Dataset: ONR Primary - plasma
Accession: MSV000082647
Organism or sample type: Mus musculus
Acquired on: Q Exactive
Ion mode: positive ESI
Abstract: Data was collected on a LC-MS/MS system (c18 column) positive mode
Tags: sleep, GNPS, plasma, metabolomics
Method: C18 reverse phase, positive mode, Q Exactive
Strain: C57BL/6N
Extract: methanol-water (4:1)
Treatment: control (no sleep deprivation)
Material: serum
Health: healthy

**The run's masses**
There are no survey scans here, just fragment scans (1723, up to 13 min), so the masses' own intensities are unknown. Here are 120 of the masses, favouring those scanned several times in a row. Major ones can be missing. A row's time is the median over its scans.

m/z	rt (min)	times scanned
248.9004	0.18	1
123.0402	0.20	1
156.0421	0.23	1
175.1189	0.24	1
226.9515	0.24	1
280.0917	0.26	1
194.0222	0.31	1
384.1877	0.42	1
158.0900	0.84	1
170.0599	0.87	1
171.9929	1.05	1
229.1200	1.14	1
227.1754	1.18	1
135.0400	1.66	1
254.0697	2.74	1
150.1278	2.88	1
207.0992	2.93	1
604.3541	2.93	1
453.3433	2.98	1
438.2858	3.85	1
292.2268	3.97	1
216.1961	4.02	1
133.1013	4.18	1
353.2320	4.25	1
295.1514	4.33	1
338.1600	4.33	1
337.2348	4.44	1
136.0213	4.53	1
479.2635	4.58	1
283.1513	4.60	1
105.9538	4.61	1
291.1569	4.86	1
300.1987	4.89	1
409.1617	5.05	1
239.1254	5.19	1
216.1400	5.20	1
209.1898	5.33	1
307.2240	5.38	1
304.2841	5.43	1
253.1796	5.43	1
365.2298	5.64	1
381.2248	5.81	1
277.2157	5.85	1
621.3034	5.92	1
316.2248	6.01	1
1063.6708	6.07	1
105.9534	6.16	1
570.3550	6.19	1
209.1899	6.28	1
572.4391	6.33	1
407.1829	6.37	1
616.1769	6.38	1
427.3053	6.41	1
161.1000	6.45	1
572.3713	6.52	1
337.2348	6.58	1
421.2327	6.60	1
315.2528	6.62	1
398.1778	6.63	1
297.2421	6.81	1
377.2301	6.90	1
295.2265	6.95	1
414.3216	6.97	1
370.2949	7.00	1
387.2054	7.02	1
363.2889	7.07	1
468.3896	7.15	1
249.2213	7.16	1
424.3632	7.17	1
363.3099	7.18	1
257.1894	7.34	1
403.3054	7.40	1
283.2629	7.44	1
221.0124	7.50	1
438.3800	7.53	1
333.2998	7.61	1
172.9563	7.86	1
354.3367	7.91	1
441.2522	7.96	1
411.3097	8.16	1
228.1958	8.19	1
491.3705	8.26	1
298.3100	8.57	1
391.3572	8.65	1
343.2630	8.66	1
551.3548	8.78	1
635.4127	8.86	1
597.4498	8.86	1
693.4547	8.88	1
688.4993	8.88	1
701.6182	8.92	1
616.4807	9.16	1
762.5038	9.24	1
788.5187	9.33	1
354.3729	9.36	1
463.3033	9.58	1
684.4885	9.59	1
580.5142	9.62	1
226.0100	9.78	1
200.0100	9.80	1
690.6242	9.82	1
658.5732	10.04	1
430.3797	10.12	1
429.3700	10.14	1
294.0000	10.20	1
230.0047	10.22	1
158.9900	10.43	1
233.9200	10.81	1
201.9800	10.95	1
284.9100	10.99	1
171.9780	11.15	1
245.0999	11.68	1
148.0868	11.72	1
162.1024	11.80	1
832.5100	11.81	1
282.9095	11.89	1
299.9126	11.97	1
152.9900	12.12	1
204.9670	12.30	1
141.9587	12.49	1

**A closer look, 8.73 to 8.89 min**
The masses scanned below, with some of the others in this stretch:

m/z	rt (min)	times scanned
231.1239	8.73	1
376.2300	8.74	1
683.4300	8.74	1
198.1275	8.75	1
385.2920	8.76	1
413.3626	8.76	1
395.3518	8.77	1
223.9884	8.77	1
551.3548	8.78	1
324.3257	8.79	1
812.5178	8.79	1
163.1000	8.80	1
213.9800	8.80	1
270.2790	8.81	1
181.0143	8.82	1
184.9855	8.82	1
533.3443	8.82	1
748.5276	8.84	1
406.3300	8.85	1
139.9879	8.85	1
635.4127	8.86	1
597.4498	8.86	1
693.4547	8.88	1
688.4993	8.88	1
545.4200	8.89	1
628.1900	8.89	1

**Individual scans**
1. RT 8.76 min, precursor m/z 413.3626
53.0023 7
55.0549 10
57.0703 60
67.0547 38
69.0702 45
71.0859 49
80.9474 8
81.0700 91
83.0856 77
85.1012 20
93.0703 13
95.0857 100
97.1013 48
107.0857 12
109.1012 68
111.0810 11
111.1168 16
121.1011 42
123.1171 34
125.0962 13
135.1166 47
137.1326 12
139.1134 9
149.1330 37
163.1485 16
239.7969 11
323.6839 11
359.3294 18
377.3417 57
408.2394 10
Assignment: Ion C25H49O4+, likely [M+H]+ of C25H48O4; structure open. Estimated probability 0.98. Likely class: Fatty Acyls.
Ranked candidates for C25H48O4 [M+H]+:
- Pentacosanedioic acid, O=C(O)CCCCCCCCCCCCCCCCCCCCCCCC(=O)O 0.44
- 2,2,4-tri(propan-2-yl)hexadecanedioic acid, CC(C)C(CCCCCCCCCCCC(=O)O)CC(C(=O)O)(C(C)C)C(C)C 0.03
- other 0.53
Peaks:
- 53.0023 C3HO+
- 55.0549 C4H7+
- 57.0703 C4H9+
- 67.0547 C5H7+
- 69.0702 C5H9+
- 71.0859 C5H11+
- 81.0700 C6H9+
- 83.0856 C6H11+
- 85.1012 C6H13+
- 93.0703 C7H9+
- 95.0857 C7H11+
- 97.1013 C7H13+
- 107.0857 C8H11+
- 109.1012 C8H13+
- 111.0810 C7H11O+
- 111.1168 C8H15+
- 121.1011 C9H13+
- 123.1171 C9H15+
- 125.0962 C8H13O+
- 135.1166 C10H15+
- 137.1326 C10H17+
- 149.1330 C11H17+
- 163.1485 C12H19+
- 377.3417 C25H45O2+ loss of 2 H2O

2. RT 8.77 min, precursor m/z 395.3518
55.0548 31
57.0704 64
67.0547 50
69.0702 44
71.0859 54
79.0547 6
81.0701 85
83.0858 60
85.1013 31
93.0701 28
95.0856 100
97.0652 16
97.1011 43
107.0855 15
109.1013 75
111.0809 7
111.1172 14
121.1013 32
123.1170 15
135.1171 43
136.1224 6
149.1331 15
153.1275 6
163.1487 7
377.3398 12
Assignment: Elutes with scan 1, and the two masses fit one molecule, C25H48O4, as [M+H]+ there and [M+H-H2O]+ here. So this ion is probably C25H47O3+.
Peaks:
- 55.0548 C4H7+
- 57.0704 C4H9+
- 67.0547 C5H7+
- 69.0702 C5H9+
- 71.0859 C5H11+
- 79.0547 C6H7+
- 81.0701 C6H9+
- 83.0858 C6H11+
- 85.1013 C6H13+
- 93.0701 C7H9+
- 95.0856 C7H11+
- 97.0652 C6H9O+
- 97.1011 C7H13+
- 107.0855 C8H11+
- 109.1013 C8H13+
- 111.0809 C7H11O+
- 111.1172 C8H15+
- 121.1013 C9H13+
- 123.1170 C9H15+
- 135.1171 C10H15+
- 149.1331 C11H17+
- 153.1275 C10H17O+
- 163.1487 C12H19+

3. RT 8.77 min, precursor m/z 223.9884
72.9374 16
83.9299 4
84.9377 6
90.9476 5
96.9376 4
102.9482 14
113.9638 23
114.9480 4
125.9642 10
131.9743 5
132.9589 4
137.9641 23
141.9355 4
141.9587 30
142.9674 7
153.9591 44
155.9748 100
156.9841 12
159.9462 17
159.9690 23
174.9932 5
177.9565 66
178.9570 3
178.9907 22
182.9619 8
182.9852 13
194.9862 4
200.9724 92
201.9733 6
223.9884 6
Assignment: Reads as inorganic or metal-containing ion. Estimated probability 0.80.

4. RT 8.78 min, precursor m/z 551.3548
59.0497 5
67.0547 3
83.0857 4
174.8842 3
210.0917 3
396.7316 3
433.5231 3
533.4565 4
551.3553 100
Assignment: Ion formula C29H52NaO8+; adduct and structure open. This scan alone may not settle the call.

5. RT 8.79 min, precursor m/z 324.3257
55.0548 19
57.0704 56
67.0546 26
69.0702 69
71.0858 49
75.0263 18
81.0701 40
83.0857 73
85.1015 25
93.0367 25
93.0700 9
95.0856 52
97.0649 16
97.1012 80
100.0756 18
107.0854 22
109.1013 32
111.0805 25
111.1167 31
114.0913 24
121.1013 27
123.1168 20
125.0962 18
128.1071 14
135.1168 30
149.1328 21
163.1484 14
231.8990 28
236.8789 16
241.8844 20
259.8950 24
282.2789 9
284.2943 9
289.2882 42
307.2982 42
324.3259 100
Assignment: Likely the lipid FA 21:1 amide (C21H41NO, [M+H]+). Estimated probability 0.74.
Peaks:
- 55.0548 C4H7+
- 57.0704 C4H9+
- 67.0546 C5H7+
- 69.0702 C5H9+
- 71.0858 C5H11+
- 81.0701 C6H9+
- 83.0857 C6H11+
- 85.1015 C6H13+
- 93.0700 C7H9+
- 95.0856 C7H11+
- 97.0649 C6H9O+
- 97.1012 C7H13+
- 100.0756 C5H10NO+
- 107.0854 C8H11+
- 109.1013 C8H13+
- 111.0805 C7H11O+
- 111.1167 C8H15+
- 114.0913 C6H12NO+
- 121.1013 C9H13+
- 123.1168 C9H15+
- 125.0962 C8H13O+ loss of C13H29N
- 128.1071 C7H14NO+ loss of C14H28
- 135.1168 C10H15+
- 149.1328 C11H17+
- 163.1484 C12H19+
- 282.2789 C18H36NO+ loss of C3H6
- 284.2943 C18H38NO+ loss of C3H4
- 289.2882 C21H37+ loss of H2O + NH3
- 324.3259 C21H42NO+ precursor

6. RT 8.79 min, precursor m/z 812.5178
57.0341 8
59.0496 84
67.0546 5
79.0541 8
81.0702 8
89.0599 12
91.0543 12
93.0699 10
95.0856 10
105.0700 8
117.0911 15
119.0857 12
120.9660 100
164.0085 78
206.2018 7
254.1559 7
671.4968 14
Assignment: Best ion formula, uncertain: C45H76NNaO8P+. This scan alone may not settle the call. Estimated probability 0.63.
Peaks:
- 57.0341 C3H5O+
- 59.0496 C3H7O+
- 67.0546 C5H7+
- 79.0541 C6H7+
- 81.0702 C6H9+
- 91.0543 C7H7+
- 93.0699 C7H9+
- 95.0856 C7H11+
- 105.0700 C8H9+
- 117.0911 C6H13O2+
- 119.0857 C9H11+
- 164.0085 C2H8NNaO4P+

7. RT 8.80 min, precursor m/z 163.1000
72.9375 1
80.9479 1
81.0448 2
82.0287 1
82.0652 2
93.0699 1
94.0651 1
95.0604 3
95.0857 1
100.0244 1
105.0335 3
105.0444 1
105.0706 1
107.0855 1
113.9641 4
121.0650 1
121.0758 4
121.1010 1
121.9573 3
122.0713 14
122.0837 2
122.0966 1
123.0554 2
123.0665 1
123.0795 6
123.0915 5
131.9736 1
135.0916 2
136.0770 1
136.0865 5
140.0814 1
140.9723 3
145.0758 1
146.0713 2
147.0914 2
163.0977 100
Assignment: Ion formula C8H11N4+; adduct and structure open. Estimated probability 0.92.
Peaks:
- 81.0448 C4H5N2+ loss of C4H6N2
- 82.0652 C5H8N+ loss of C3H3N3
- 94.0651 C6H8N+ loss of C2H3N3
- 95.0604 C5H7N2+ loss of C3H4N2
- 121.0758 C7H9N2+ loss of CH2N2
- 122.0713 C6H8N3+ loss of C2H3N
- 122.0837 C7H10N2+•
- 123.0665 C5H7N4+ loss of C3H4
- 123.0795 C6H9N3+•
- 123.0915 C7H11N2+ loss of CN2
- 136.0865 C7H10N3+ loss of HCN
- 146.0713 C8H8N3+ loss of NH3
- 163.0977 C8H11N4+ precursor

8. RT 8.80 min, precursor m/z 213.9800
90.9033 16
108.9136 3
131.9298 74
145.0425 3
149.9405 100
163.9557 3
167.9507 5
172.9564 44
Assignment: Reads as inorganic or metal-containing ion. Estimated probability 0.80.

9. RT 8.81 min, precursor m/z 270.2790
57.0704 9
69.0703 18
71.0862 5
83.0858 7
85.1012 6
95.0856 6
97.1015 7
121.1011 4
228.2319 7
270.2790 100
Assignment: Ion C17H36NO+, likely [M+H]+ of C17H35NO; structure open. Estimated probability 0.82.
Peaks:
- 57.0704 C4H9+
- 69.0703 C5H9+
- 71.0862 C5H11+ loss of C12H25NO
- 83.0858 C6H11+ loss of C11H25NO
- 85.1012 C6H13+ loss of C11H23NO
- 95.0856 C7H11+
- 97.1015 C7H13+ loss of C10H23NO
- 121.1011 C9H13+
- 228.2319 C14H30NO+ loss of C3H6
- 270.2790 C17H36NO+ precursor

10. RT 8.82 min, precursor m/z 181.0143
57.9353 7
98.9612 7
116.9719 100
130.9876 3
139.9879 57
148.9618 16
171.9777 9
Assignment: Reads as inorganic or metal-containing ion. Estimated probability 0.80.

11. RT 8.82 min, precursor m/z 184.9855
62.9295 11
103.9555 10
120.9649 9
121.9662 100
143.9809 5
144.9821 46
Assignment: Reads as inorganic or metal-containing ion. Estimated probability 0.80.

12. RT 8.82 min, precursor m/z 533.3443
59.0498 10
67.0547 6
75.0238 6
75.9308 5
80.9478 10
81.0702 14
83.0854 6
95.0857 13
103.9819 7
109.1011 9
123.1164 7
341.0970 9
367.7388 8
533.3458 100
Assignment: Best ion formula, uncertain: C29H50NaO7+. Another ion of the same compound would help confirm this. Estimated probability 0.56.
Peaks:
- 59.0498 C3H7O+
- 67.0547 C5H7+
- 81.0702 C6H9+
- 83.0854 C6H11+
- 95.0857 C7H11+
- 109.1011 C8H13+
- 123.1164 C9H15+
- 533.3458 C29H50NaO7+ precursor

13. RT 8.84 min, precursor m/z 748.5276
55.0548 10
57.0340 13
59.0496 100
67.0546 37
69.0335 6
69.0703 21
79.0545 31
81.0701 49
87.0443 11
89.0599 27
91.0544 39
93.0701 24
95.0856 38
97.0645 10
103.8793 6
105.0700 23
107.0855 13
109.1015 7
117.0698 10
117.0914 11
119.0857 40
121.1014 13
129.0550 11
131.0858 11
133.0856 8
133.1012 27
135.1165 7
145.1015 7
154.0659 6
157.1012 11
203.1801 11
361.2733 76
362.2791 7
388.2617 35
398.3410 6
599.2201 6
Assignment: Ion formula C43H75NO7P+; adduct and structure open. Estimated probability 0.96. Likely class: Glycerophospholipids.
Peaks:
- 55.0548 C4H7+
- 57.0340 C3H5O+
- 59.0496 C3H7O+
- 67.0546 C5H7+
- 69.0335 C4H5O+
- 69.0703 C5H9+
- 79.0545 C6H7+
- 81.0701 C6H9+
- 87.0443 C4H7O2+
- 91.0544 C7H7+
- 93.0701 C7H9+
- 95.0856 C7H11+
- 97.0645 C6H9O+
- 105.0700 C8H9+
- 107.0855 C8H11+
- 109.1015 C8H13+
- 117.0698 C9H9+
- 117.0914 C6H13O2+
- 119.0857 C9H11+
- 121.1014 C9H13+
- 129.0550 C6H9O3+
- 131.0858 C10H11+
- 133.1012 C10H13+
- 135.1165 C10H15+
- 145.1015 C11H13+
- 154.0659 C11H8N+
- 157.1012 C12H13+
- 203.1801 C15H23+
- 361.2733 C23H37O3+
- 388.2617 C20H39NO4P+
- 398.3410 C27H44NO+

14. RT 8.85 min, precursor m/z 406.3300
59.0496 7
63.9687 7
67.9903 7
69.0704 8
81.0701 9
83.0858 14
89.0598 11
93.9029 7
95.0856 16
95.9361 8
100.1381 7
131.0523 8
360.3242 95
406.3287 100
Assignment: Neutral losses: CH2O2 to 360.3242. Low-mass fragments fit 95.0856 C7H11+, 89.0598 C4H9O2+, 83.0858 C6H11+, 81.0701 C6H9+, 69.0704 C5H9+, 59.0496 C3H7O+.

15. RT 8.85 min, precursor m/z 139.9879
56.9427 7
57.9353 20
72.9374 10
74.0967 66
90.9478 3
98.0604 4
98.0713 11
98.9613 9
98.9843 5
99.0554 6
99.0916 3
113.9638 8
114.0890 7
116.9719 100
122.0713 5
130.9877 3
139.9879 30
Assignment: Reads as inorganic or metal-containing ion. This scan alone may not settle the call. Estimated probability 0.78.

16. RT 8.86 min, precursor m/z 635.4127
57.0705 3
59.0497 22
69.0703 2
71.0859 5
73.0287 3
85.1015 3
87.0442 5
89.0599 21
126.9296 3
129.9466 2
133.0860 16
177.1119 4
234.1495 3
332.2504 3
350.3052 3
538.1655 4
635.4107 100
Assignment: Low-mass fragments fit 133.0860 C6H13O3+, 89.0599 C4H9O2+, 87.0442 C4H7O2+, 85.1015 C6H13+, 73.0287 C3H5O2+, 71.0859 C5H11+, 69.0703 C5H9+, 59.0497 C3H7O+, 57.0705 C4H9+. Often a marker: 133.0860 (polyethylene glycol unit), 89.0599 (polyethylene glycol unit); isomers are possible.

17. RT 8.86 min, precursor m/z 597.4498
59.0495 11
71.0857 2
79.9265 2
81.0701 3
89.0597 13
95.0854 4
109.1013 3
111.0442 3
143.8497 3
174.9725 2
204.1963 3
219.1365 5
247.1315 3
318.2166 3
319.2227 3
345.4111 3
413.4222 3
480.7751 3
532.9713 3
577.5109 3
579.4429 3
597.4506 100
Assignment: Low-mass fragments fit 111.0442 C6H7O2+, 109.1013 C8H13+, 95.0854 C7H11+, 89.0597 C4H9O2+, 81.0701 C6H9+, 71.0857 C5H11+, 59.0495 C3H7O+. Often a marker: 89.0597 (polyethylene glycol unit); isomers are possible.

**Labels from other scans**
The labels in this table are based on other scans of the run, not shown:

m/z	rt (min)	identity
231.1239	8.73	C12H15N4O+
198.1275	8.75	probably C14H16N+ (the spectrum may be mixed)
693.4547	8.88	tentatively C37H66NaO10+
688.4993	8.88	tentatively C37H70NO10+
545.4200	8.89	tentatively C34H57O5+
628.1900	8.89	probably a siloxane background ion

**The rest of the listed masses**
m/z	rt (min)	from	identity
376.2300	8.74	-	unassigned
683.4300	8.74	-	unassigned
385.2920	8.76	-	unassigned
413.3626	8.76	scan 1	probably C25H48O4 [M+H]+
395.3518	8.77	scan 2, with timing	probably [M+H-H2O]+ of the molecule that gives 413.3626 (C25H48O4)
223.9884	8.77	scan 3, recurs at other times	probably an inorganic or metal-containing ion (perhaps background, or a peak's tail)
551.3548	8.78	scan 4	probably C29H52NaO8+
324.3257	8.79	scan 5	likely FA 21:1 amide, C21H41NO [M+H]+
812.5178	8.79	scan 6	tentatively C45H76NNaO8P+
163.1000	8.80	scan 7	C8H11N4+
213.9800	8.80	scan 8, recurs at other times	probably an inorganic or metal-containing ion (perhaps background, or a peak's tail)
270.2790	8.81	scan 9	probably C17H35NO [M+H]+
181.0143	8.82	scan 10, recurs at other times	probably an inorganic or metal-containing ion (perhaps background, or a peak's tail)
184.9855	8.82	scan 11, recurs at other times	probably an inorganic or metal-containing ion (perhaps background, or a peak's tail)
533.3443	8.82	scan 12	tentatively C29H50NaO7+
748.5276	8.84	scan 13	C43H75NO7P+
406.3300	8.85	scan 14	unassigned
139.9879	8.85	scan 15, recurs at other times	probably an inorganic or metal-containing ion (perhaps background, or a peak's tail)
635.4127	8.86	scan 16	unassigned
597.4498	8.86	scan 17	unassigned

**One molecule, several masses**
- At 8.76 min, 2 masses probably come from one molecule, C25H48O4: 413.3626 [M+H]+ and 395.3518 [M+H-H2O]+.